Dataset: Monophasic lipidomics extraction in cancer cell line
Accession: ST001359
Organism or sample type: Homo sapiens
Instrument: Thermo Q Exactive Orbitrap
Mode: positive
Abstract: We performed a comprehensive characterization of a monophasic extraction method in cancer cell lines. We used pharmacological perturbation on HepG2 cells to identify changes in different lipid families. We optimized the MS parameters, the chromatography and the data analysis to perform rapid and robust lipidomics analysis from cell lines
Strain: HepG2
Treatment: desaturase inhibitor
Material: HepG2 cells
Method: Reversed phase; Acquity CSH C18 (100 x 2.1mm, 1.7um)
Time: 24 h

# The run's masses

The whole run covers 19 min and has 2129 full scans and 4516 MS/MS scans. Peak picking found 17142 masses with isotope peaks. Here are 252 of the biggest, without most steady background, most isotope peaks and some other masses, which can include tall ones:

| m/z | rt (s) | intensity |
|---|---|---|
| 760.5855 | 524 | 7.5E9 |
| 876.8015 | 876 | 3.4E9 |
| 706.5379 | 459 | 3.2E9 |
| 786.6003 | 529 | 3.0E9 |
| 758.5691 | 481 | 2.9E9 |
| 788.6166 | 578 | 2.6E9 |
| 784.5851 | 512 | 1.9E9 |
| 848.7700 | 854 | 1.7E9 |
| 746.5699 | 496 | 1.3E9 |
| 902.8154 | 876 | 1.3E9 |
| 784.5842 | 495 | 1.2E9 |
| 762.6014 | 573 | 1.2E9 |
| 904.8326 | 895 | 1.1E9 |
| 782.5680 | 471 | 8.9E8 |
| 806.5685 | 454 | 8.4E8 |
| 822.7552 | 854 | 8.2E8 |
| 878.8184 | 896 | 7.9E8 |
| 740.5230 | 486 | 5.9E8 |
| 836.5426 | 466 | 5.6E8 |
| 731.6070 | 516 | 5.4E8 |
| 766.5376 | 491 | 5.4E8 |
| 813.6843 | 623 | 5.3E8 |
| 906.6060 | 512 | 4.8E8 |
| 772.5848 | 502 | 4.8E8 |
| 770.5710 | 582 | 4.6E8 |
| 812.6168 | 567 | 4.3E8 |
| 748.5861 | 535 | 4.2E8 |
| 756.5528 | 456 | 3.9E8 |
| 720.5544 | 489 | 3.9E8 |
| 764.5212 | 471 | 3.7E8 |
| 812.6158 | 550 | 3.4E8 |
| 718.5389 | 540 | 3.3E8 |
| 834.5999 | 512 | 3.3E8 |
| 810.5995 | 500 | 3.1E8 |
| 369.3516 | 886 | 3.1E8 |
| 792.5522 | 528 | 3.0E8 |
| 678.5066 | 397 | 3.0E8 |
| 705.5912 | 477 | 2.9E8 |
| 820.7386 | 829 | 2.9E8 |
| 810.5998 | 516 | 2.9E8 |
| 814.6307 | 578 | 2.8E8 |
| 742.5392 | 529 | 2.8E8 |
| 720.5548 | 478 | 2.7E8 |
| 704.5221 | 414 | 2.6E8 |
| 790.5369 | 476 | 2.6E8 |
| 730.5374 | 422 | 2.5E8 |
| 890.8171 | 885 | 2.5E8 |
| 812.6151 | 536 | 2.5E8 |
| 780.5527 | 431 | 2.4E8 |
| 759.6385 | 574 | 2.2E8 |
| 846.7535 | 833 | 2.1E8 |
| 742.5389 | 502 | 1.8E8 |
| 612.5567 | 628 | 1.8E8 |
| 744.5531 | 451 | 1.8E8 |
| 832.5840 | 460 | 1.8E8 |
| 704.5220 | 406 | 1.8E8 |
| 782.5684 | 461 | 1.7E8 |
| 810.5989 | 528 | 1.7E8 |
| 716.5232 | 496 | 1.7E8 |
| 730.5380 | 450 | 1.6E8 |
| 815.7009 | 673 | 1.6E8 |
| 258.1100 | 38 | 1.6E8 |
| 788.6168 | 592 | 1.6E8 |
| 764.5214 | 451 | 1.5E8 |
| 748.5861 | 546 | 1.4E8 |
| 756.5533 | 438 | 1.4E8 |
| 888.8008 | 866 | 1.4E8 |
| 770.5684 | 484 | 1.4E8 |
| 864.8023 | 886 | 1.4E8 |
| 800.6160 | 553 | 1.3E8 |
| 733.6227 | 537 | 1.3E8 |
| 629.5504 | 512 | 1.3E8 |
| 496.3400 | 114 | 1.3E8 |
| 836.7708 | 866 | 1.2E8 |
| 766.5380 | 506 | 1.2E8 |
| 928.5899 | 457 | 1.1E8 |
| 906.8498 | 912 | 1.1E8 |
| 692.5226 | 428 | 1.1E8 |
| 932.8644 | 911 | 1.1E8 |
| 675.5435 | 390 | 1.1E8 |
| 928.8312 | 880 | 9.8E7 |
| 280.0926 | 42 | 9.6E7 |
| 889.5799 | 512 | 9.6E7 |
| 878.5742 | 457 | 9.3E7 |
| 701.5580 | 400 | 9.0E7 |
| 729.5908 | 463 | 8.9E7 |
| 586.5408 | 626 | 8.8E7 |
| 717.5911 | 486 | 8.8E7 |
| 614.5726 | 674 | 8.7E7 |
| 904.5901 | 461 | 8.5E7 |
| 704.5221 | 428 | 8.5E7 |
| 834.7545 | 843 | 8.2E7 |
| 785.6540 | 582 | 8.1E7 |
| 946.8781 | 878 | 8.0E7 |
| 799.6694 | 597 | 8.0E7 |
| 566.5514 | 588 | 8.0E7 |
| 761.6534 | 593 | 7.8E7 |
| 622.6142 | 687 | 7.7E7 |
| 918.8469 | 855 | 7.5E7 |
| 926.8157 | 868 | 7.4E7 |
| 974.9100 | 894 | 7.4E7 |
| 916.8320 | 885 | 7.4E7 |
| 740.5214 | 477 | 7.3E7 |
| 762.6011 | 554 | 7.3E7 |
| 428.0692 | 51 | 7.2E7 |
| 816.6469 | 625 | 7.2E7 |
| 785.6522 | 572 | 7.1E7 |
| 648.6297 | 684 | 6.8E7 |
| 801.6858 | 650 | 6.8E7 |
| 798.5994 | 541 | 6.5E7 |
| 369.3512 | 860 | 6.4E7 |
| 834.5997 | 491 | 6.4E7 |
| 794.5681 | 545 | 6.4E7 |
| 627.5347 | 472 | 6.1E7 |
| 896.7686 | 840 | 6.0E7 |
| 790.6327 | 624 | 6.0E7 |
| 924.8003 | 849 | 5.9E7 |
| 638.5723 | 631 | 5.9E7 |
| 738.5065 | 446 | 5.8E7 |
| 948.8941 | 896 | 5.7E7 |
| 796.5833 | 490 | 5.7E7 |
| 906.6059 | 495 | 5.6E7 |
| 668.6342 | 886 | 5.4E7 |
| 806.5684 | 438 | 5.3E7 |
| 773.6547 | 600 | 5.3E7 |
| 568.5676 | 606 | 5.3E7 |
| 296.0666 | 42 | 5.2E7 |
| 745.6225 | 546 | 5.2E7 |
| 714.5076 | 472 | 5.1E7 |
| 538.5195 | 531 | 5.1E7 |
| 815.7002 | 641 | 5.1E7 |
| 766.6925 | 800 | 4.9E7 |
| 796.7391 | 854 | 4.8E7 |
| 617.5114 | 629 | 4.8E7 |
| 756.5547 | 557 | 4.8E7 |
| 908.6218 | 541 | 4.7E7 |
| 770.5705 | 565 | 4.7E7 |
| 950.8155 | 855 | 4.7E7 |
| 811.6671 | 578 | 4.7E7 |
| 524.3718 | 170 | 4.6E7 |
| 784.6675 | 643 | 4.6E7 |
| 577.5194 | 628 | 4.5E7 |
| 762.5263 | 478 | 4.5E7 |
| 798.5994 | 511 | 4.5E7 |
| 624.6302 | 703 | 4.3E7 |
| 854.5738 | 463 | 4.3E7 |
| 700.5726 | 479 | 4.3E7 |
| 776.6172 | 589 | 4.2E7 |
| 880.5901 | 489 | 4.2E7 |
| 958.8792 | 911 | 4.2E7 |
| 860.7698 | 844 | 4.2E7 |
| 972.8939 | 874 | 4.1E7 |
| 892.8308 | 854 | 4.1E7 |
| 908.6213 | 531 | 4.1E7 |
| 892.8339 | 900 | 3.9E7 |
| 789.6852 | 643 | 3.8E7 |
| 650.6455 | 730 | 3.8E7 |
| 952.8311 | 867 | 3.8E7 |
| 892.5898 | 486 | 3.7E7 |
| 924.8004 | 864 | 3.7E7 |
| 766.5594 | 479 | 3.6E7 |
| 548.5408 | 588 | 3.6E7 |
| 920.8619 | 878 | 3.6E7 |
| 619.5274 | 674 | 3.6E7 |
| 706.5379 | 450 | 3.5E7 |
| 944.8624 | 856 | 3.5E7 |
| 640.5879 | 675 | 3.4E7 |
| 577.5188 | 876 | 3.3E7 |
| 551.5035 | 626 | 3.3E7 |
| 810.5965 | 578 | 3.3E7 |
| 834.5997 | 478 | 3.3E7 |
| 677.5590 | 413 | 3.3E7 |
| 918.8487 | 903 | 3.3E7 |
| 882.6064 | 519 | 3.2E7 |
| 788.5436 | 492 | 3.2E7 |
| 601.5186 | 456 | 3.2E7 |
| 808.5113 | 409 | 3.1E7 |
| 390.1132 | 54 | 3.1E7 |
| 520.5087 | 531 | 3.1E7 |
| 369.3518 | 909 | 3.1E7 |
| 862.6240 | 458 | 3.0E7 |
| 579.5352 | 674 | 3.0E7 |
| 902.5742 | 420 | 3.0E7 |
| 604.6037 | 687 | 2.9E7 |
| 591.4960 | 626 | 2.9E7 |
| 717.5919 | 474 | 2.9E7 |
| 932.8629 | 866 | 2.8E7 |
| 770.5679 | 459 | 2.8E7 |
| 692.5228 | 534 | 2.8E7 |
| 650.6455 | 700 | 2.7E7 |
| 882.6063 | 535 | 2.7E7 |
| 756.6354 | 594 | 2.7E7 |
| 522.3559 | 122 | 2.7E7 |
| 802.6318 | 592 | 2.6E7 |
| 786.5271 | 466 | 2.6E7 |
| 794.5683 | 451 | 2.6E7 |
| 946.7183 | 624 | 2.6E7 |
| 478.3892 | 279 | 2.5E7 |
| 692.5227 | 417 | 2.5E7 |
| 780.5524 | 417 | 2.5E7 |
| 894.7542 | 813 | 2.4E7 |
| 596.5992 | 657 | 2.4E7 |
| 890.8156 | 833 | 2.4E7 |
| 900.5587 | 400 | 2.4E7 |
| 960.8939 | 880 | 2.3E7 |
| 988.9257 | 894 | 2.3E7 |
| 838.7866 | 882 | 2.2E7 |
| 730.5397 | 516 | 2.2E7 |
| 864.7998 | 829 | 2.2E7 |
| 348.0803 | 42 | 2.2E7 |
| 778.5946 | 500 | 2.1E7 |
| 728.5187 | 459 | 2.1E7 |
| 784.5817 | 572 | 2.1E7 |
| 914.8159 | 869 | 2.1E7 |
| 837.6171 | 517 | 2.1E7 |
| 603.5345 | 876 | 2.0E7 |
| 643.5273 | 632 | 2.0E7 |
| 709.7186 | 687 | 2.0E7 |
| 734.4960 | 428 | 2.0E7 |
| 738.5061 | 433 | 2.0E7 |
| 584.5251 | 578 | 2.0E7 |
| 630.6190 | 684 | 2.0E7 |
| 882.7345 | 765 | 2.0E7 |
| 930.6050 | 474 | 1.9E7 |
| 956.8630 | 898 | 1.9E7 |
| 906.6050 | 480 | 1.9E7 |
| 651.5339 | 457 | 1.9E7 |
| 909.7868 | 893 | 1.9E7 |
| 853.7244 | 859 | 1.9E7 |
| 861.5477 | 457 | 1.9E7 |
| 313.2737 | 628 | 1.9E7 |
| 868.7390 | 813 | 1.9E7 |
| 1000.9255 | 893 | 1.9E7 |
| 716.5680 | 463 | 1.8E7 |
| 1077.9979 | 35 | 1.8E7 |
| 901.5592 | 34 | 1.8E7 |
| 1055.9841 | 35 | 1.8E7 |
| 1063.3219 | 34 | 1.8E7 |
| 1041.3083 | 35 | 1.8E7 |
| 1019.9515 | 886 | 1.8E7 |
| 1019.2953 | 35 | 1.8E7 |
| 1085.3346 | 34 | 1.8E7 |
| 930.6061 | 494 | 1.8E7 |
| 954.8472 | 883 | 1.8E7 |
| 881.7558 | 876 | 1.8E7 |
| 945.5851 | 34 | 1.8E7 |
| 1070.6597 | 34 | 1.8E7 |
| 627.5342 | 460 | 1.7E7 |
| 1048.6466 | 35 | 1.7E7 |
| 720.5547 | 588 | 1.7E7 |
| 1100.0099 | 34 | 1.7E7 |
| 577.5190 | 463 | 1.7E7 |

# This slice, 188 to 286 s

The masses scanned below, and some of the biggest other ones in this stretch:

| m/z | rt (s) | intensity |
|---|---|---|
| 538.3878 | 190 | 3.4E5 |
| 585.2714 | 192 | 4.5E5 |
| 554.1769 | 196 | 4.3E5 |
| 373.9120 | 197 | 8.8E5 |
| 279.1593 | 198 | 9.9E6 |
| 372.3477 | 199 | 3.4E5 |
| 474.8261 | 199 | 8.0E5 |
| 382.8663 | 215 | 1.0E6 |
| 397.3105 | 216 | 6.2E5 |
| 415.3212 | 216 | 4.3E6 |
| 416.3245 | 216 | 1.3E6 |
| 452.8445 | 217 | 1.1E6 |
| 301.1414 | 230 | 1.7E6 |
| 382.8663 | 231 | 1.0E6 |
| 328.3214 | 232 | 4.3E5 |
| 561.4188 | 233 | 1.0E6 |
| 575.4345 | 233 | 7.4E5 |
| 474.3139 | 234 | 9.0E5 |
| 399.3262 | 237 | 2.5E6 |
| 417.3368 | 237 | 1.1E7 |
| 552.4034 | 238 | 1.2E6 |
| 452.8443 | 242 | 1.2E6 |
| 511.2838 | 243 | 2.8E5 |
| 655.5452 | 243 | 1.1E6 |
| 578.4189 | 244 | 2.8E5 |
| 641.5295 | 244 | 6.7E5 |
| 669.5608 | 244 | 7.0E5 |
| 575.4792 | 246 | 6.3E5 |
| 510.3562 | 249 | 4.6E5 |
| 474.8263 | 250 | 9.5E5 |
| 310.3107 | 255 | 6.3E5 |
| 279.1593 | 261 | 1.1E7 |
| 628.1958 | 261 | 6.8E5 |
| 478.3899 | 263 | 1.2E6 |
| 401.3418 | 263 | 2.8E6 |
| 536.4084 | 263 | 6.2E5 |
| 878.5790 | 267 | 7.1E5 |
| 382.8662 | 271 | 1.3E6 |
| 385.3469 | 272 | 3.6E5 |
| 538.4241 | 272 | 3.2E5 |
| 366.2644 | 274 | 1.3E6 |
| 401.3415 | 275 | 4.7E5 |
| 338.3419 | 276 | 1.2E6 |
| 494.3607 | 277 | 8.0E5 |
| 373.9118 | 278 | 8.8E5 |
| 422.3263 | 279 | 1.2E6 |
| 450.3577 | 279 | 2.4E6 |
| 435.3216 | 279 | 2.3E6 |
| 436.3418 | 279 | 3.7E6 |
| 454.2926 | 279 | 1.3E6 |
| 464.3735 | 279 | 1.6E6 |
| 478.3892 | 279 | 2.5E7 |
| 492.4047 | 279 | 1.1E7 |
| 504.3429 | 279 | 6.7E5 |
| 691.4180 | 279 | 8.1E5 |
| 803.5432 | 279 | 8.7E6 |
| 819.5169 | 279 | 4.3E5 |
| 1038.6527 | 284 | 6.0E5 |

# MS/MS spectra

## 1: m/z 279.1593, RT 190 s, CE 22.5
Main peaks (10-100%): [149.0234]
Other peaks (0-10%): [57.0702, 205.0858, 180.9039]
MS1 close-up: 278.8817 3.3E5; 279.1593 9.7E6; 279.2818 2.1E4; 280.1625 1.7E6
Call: Tentatively Dibutyl phthalate, CCCCOC(=O)c1ccccc1C(=O)OCCCC or a related isomer (C16H22O4, [M+H]+). Confidence 0.57. Likely class: Benzene and substituted derivatives.
Annotated peaks: m/z 57.0702 C4H9+; m/z 149.0234 C8H5O3+
Possible structures for C16H22O4 [M+H]+ (probability): 0.38 Dibutyl phthalate, CCCCOC(=O)c1ccccc1C(=O)OCCCC; 0.10 Butyl isobutyl phthalate, CCCCOC(=O)c1ccccc1C(=O)OCC(C)C; 0.06 Octyl hydrogen phthalate, CCCCCCCCOC(=O)c1ccccc1C(=O)O; 0.04 Diisobutyl phthalate, CC(C)COC(=O)c1ccccc1C(=O)OCC(C)C; 0.42 none of these

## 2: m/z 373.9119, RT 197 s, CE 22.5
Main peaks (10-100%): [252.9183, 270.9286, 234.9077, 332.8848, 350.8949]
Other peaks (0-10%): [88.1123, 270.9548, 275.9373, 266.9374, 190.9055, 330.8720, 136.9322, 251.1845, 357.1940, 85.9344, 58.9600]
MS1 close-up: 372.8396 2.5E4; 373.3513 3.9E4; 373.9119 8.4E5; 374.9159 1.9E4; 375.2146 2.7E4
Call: Likely inorganic or metal-containing ion. Confidence 0.80.

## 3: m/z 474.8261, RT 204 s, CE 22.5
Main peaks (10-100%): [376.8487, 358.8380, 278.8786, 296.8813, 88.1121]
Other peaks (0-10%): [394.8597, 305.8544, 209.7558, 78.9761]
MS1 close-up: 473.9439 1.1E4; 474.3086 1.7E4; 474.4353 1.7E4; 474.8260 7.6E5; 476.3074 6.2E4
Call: Likely inorganic or metal-containing ion. Confidence 0.80.

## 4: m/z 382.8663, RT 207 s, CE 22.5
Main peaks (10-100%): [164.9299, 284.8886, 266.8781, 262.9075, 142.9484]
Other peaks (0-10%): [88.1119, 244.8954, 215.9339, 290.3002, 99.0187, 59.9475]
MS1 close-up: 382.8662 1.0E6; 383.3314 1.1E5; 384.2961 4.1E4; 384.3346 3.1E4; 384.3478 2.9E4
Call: Likely inorganic or metal-containing ion. Confidence 0.80.

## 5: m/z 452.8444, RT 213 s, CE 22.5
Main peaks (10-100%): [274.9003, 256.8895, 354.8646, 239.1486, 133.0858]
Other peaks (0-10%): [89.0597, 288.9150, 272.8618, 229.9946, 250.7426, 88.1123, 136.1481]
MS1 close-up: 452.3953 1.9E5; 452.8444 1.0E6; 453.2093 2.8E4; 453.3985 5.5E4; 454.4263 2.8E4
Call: Likely inorganic or metal-containing ion. Confidence 0.80.

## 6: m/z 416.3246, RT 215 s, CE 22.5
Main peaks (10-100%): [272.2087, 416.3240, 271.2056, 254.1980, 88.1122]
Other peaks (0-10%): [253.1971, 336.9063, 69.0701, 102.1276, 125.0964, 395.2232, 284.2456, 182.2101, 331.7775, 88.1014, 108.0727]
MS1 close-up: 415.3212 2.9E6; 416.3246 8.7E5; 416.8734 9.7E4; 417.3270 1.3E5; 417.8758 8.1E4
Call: Composition C27H43O3+; not identified further. The selected precursor is its M+1 isotope peak.

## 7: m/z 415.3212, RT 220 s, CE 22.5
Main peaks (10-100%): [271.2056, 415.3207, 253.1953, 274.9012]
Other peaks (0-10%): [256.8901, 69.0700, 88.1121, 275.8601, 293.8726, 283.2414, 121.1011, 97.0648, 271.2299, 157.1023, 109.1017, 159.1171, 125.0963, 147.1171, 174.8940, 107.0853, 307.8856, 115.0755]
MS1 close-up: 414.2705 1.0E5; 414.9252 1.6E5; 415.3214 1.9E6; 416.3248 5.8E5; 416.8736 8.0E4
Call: [M+H]+ of C27H42O3; best candidate, uncertain: diosgenin, CC1CCC2(OC1)OC1CC3C4CC=C5CC(O)CCC5(C)C4CCC3(C)C1C2C. Confidence 0.69.
Annotated peaks: m/z 69.0700 C5H9+; m/z 253.1953 C19H25+; m/z 271.2056 C19H27O+; m/z 415.3207 precursor
Possible structures for C27H42O3 [M+H]+ (probability): 0.69 diosgenin, CC1CCC2(OC1)OC1CC3C4CC=C5CC(O)CCC5(C)C4CCC3(C)C1C2C; 0.08 CC1CCC2(OC1)OC1CC3C4CC(O)C5CC=CCC5(C)C4CCC3(C)C1C2C; 0.05 Pseudodiosgenin, CC1=C(CCC(C)CO)OC2CC3C4CC=C5CC(O)CCC5(C)C4CCC3(C)C12; 0.05 CC1CCC2(OC1)OC1C(O)C3C4CCC5CC=CCC5(C)C4CCC3(C)C1C2C; 0.13 none of these

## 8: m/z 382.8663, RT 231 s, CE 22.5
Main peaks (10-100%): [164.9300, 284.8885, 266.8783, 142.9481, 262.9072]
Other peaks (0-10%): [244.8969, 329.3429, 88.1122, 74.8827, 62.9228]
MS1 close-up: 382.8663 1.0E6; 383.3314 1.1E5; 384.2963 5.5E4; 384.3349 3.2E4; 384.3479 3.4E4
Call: Likely inorganic or metal-containing ion. Confidence 0.80.

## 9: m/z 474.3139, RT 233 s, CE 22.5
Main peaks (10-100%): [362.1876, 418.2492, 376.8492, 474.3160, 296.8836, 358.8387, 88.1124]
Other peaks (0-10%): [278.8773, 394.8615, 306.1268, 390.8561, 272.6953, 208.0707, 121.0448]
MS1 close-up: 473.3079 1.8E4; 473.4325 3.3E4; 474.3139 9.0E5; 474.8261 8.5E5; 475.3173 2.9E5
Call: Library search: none. Formula: undetermined. Precursor loses C4H8 to 418.2492. Small ions: 88.1124 C5H14N+.

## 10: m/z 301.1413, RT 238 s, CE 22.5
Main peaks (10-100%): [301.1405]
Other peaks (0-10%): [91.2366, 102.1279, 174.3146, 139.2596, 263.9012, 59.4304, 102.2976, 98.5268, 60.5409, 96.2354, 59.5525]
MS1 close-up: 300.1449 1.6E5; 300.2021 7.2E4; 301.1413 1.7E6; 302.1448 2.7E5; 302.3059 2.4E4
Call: Composition C16H22NaO4+; not identified further. This ion alone may not settle the call.

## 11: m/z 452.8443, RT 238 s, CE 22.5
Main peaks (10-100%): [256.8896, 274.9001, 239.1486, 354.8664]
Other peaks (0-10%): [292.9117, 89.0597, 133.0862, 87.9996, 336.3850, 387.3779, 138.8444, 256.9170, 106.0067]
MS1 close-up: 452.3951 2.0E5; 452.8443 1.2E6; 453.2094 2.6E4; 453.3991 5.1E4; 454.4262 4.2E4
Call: Likely inorganic or metal-containing ion. Confidence 0.80.

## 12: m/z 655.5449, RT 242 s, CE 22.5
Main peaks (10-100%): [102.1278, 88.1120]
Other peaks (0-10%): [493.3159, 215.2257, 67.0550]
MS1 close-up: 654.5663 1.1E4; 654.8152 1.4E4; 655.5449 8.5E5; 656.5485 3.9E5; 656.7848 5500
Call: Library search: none. Formula: undetermined. Small ions: 102.1278 C6H16N+, 88.1120 C5H14N+.

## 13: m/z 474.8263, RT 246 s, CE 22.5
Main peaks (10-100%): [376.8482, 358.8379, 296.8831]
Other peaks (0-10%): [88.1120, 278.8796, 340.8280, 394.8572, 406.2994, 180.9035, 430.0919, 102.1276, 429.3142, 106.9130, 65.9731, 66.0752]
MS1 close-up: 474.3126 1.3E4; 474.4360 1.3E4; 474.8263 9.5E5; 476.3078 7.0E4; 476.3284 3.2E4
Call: Likely inorganic or metal-containing ion. Confidence 0.80.

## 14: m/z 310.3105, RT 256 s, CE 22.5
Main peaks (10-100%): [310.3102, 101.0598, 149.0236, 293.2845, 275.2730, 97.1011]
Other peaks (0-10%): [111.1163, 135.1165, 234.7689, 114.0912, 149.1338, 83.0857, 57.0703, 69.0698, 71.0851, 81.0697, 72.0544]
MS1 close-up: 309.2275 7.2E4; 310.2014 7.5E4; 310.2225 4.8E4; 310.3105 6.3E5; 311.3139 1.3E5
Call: Tentative composition C20H40NO+.

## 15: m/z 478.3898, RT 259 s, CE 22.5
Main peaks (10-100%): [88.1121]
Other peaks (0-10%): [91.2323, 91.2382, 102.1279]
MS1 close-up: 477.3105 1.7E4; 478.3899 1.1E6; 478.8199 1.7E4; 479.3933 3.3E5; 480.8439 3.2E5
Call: Composition C29H52NO4+; not identified further. Confidence 0.97.
Annotated peaks: m/z 88.1121 C5H14N+

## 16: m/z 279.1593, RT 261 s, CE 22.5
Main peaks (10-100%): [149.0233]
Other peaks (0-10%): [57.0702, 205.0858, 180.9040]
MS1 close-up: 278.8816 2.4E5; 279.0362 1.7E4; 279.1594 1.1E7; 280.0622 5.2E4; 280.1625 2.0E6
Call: Tentatively Dibutyl phthalate, CCCCOC(=O)c1ccccc1C(=O)OCCCC or a related isomer (C16H22O4, [M+H]+). Confidence 0.57. Likely class: Benzene and substituted derivatives.
Annotated peaks: m/z 57.0702 C4H9+; m/z 149.0233 C8H5O3+
Possible structures for C16H22O4 [M+H]+ (probability): 0.38 Dibutyl phthalate, CCCCOC(=O)c1ccccc1C(=O)OCCCC; 0.10 Butyl isobutyl phthalate, CCCCOC(=O)c1ccccc1C(=O)OCC(C)C; 0.05 Octyl hydrogen phthalate, CCCCCCCCOC(=O)c1ccccc1C(=O)O; 0.03 Diisobutyl phthalate, CC(C)COC(=O)c1ccccc1C(=O)OCC(C)C; 0.44 none of these

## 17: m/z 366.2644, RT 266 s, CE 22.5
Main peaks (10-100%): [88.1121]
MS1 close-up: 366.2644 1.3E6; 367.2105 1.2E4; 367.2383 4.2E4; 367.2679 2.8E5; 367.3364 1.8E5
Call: Tentative composition C21H36NO4+. A better scan would help confirm this. Confidence 0.81.
Annotated peaks: m/z 88.1121 C5H14N+

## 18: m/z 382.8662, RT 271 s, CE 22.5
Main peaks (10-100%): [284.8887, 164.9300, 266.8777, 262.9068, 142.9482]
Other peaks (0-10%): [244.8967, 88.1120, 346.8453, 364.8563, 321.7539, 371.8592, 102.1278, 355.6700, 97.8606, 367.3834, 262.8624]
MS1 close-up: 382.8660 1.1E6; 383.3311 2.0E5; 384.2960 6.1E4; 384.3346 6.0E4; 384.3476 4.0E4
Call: Likely inorganic or metal-containing ion. Confidence 0.80.

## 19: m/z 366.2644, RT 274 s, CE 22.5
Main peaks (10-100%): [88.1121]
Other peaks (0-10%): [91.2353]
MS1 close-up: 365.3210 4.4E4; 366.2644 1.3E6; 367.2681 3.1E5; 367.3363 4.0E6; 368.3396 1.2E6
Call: Tentative composition C21H36NO4+. A better scan would help confirm this. Confidence 0.81.
Annotated peaks: m/z 88.1121 C5H14N+

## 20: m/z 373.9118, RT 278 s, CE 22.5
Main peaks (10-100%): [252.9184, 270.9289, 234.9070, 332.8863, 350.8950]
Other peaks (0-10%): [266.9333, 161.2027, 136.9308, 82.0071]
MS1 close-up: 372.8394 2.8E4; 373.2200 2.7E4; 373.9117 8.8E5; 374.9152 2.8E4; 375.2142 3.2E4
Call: Likely inorganic or metal-containing ion. Confidence 0.80.

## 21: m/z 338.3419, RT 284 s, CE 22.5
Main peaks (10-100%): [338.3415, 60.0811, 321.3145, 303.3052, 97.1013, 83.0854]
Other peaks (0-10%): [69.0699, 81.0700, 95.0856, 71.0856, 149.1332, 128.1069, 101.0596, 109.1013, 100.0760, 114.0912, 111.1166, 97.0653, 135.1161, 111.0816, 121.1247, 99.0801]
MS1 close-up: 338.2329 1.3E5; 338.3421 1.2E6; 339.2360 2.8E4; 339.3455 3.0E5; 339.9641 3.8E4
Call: Ion C22H44NO+, likely [M+H]+ of C22H43NO; structure open. Confidence 0.70.
Annotated peaks: m/z 60.0811 C3H10N+; m/z 69.0699 C5H9+; m/z 71.0856 C5H11+; m/z 81.0700 C6H9+; m/z 83.0854 C6H11+; m/z 95.0856 C7H11+; m/z 97.0653 C6H9O+; m/z 97.1013 C7H13+; m/z 99.0801 C6H11O+; m/z 100.0760 C5H10NO+; m/z 109.1013 C8H13+; m/z 111.1166 C8H15+; m/z 114.0912 C6H12NO+; m/z 128.1069 C7H14NO+; m/z 135.1161 C10H15+; m/z 149.1332 C11H17+; m/z 303.3052 C22H39+ (loss of H2O + NH3); m/z 321.3145 C22H41O+ (loss of NH3); m/z 338.3415 precursor

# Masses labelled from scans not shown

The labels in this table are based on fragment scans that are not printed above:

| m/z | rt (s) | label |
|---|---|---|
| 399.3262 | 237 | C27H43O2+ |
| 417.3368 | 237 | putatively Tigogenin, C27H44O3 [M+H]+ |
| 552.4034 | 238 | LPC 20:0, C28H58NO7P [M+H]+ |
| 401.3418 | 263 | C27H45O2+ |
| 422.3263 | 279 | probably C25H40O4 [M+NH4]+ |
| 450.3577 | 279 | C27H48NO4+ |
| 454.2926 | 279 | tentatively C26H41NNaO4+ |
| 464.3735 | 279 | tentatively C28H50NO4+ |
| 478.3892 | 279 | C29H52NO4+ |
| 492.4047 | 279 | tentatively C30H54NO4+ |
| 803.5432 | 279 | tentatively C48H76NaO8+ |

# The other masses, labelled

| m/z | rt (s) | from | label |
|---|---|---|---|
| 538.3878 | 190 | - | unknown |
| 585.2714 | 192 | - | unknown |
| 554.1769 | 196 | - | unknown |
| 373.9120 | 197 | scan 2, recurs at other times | probably an inorganic or metal-containing ion (perhaps background, or a peak's tail) |
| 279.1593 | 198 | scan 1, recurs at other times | tentatively Dibutyl phthalate or an isomer, C16H22O4 [M+H]+, usually a lab contaminant (perhaps background, or a peak's tail) |
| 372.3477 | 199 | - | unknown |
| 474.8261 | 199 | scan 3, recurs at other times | probably an inorganic or metal-containing ion (perhaps background, or a peak's tail) |
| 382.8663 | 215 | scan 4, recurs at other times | probably an inorganic or metal-containing ion (perhaps background, or a peak's tail) |
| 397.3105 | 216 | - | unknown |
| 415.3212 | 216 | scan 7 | tentatively diosgenin, C27H42O3 [M+H]+ |
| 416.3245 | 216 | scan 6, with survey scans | probably an isotope peak of 415.3212 |
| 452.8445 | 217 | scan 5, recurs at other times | probably an inorganic or metal-containing ion (perhaps background, or a peak's tail) |
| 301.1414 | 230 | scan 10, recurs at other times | probably C16H22NaO4+ (perhaps background, or a peak's tail) |
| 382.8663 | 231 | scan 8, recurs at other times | probably an inorganic or metal-containing ion (perhaps background, or a peak's tail) |
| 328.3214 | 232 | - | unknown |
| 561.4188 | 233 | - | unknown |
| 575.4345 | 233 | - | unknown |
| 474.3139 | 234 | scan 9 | unknown |
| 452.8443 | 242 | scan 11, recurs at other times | probably an inorganic or metal-containing ion (perhaps background, or a peak's tail) |
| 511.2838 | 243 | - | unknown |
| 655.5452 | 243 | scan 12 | unknown |
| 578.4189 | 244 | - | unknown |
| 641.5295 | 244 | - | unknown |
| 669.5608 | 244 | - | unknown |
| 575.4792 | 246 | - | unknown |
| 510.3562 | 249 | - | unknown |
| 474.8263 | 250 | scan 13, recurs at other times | probably an inorganic or metal-containing ion (perhaps background, or a peak's tail) |
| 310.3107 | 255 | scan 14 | tentatively C20H40NO+ |
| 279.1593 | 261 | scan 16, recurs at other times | tentatively Dibutyl phthalate or an isomer, C16H22O4 [M+H]+, usually a lab contaminant (perhaps background, or a peak's tail) |
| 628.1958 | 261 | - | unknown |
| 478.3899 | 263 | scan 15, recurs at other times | C29H52NO4+ (perhaps background, or a peak's tail) |
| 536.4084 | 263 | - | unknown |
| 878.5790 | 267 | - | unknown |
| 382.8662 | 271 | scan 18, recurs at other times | probably an inorganic or metal-containing ion (perhaps background, or a peak's tail) |
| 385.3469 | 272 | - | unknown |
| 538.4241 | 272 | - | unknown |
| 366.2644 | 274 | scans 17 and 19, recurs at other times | tentatively C21H36NO4+ (perhaps background, or a peak's tail) |
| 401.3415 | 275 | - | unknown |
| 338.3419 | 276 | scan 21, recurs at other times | probably C22H43NO [M+H]+ (perhaps background, or a peak's tail) |
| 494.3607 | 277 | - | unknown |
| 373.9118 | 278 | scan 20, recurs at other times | probably an inorganic or metal-containing ion (perhaps background, or a peak's tail) |
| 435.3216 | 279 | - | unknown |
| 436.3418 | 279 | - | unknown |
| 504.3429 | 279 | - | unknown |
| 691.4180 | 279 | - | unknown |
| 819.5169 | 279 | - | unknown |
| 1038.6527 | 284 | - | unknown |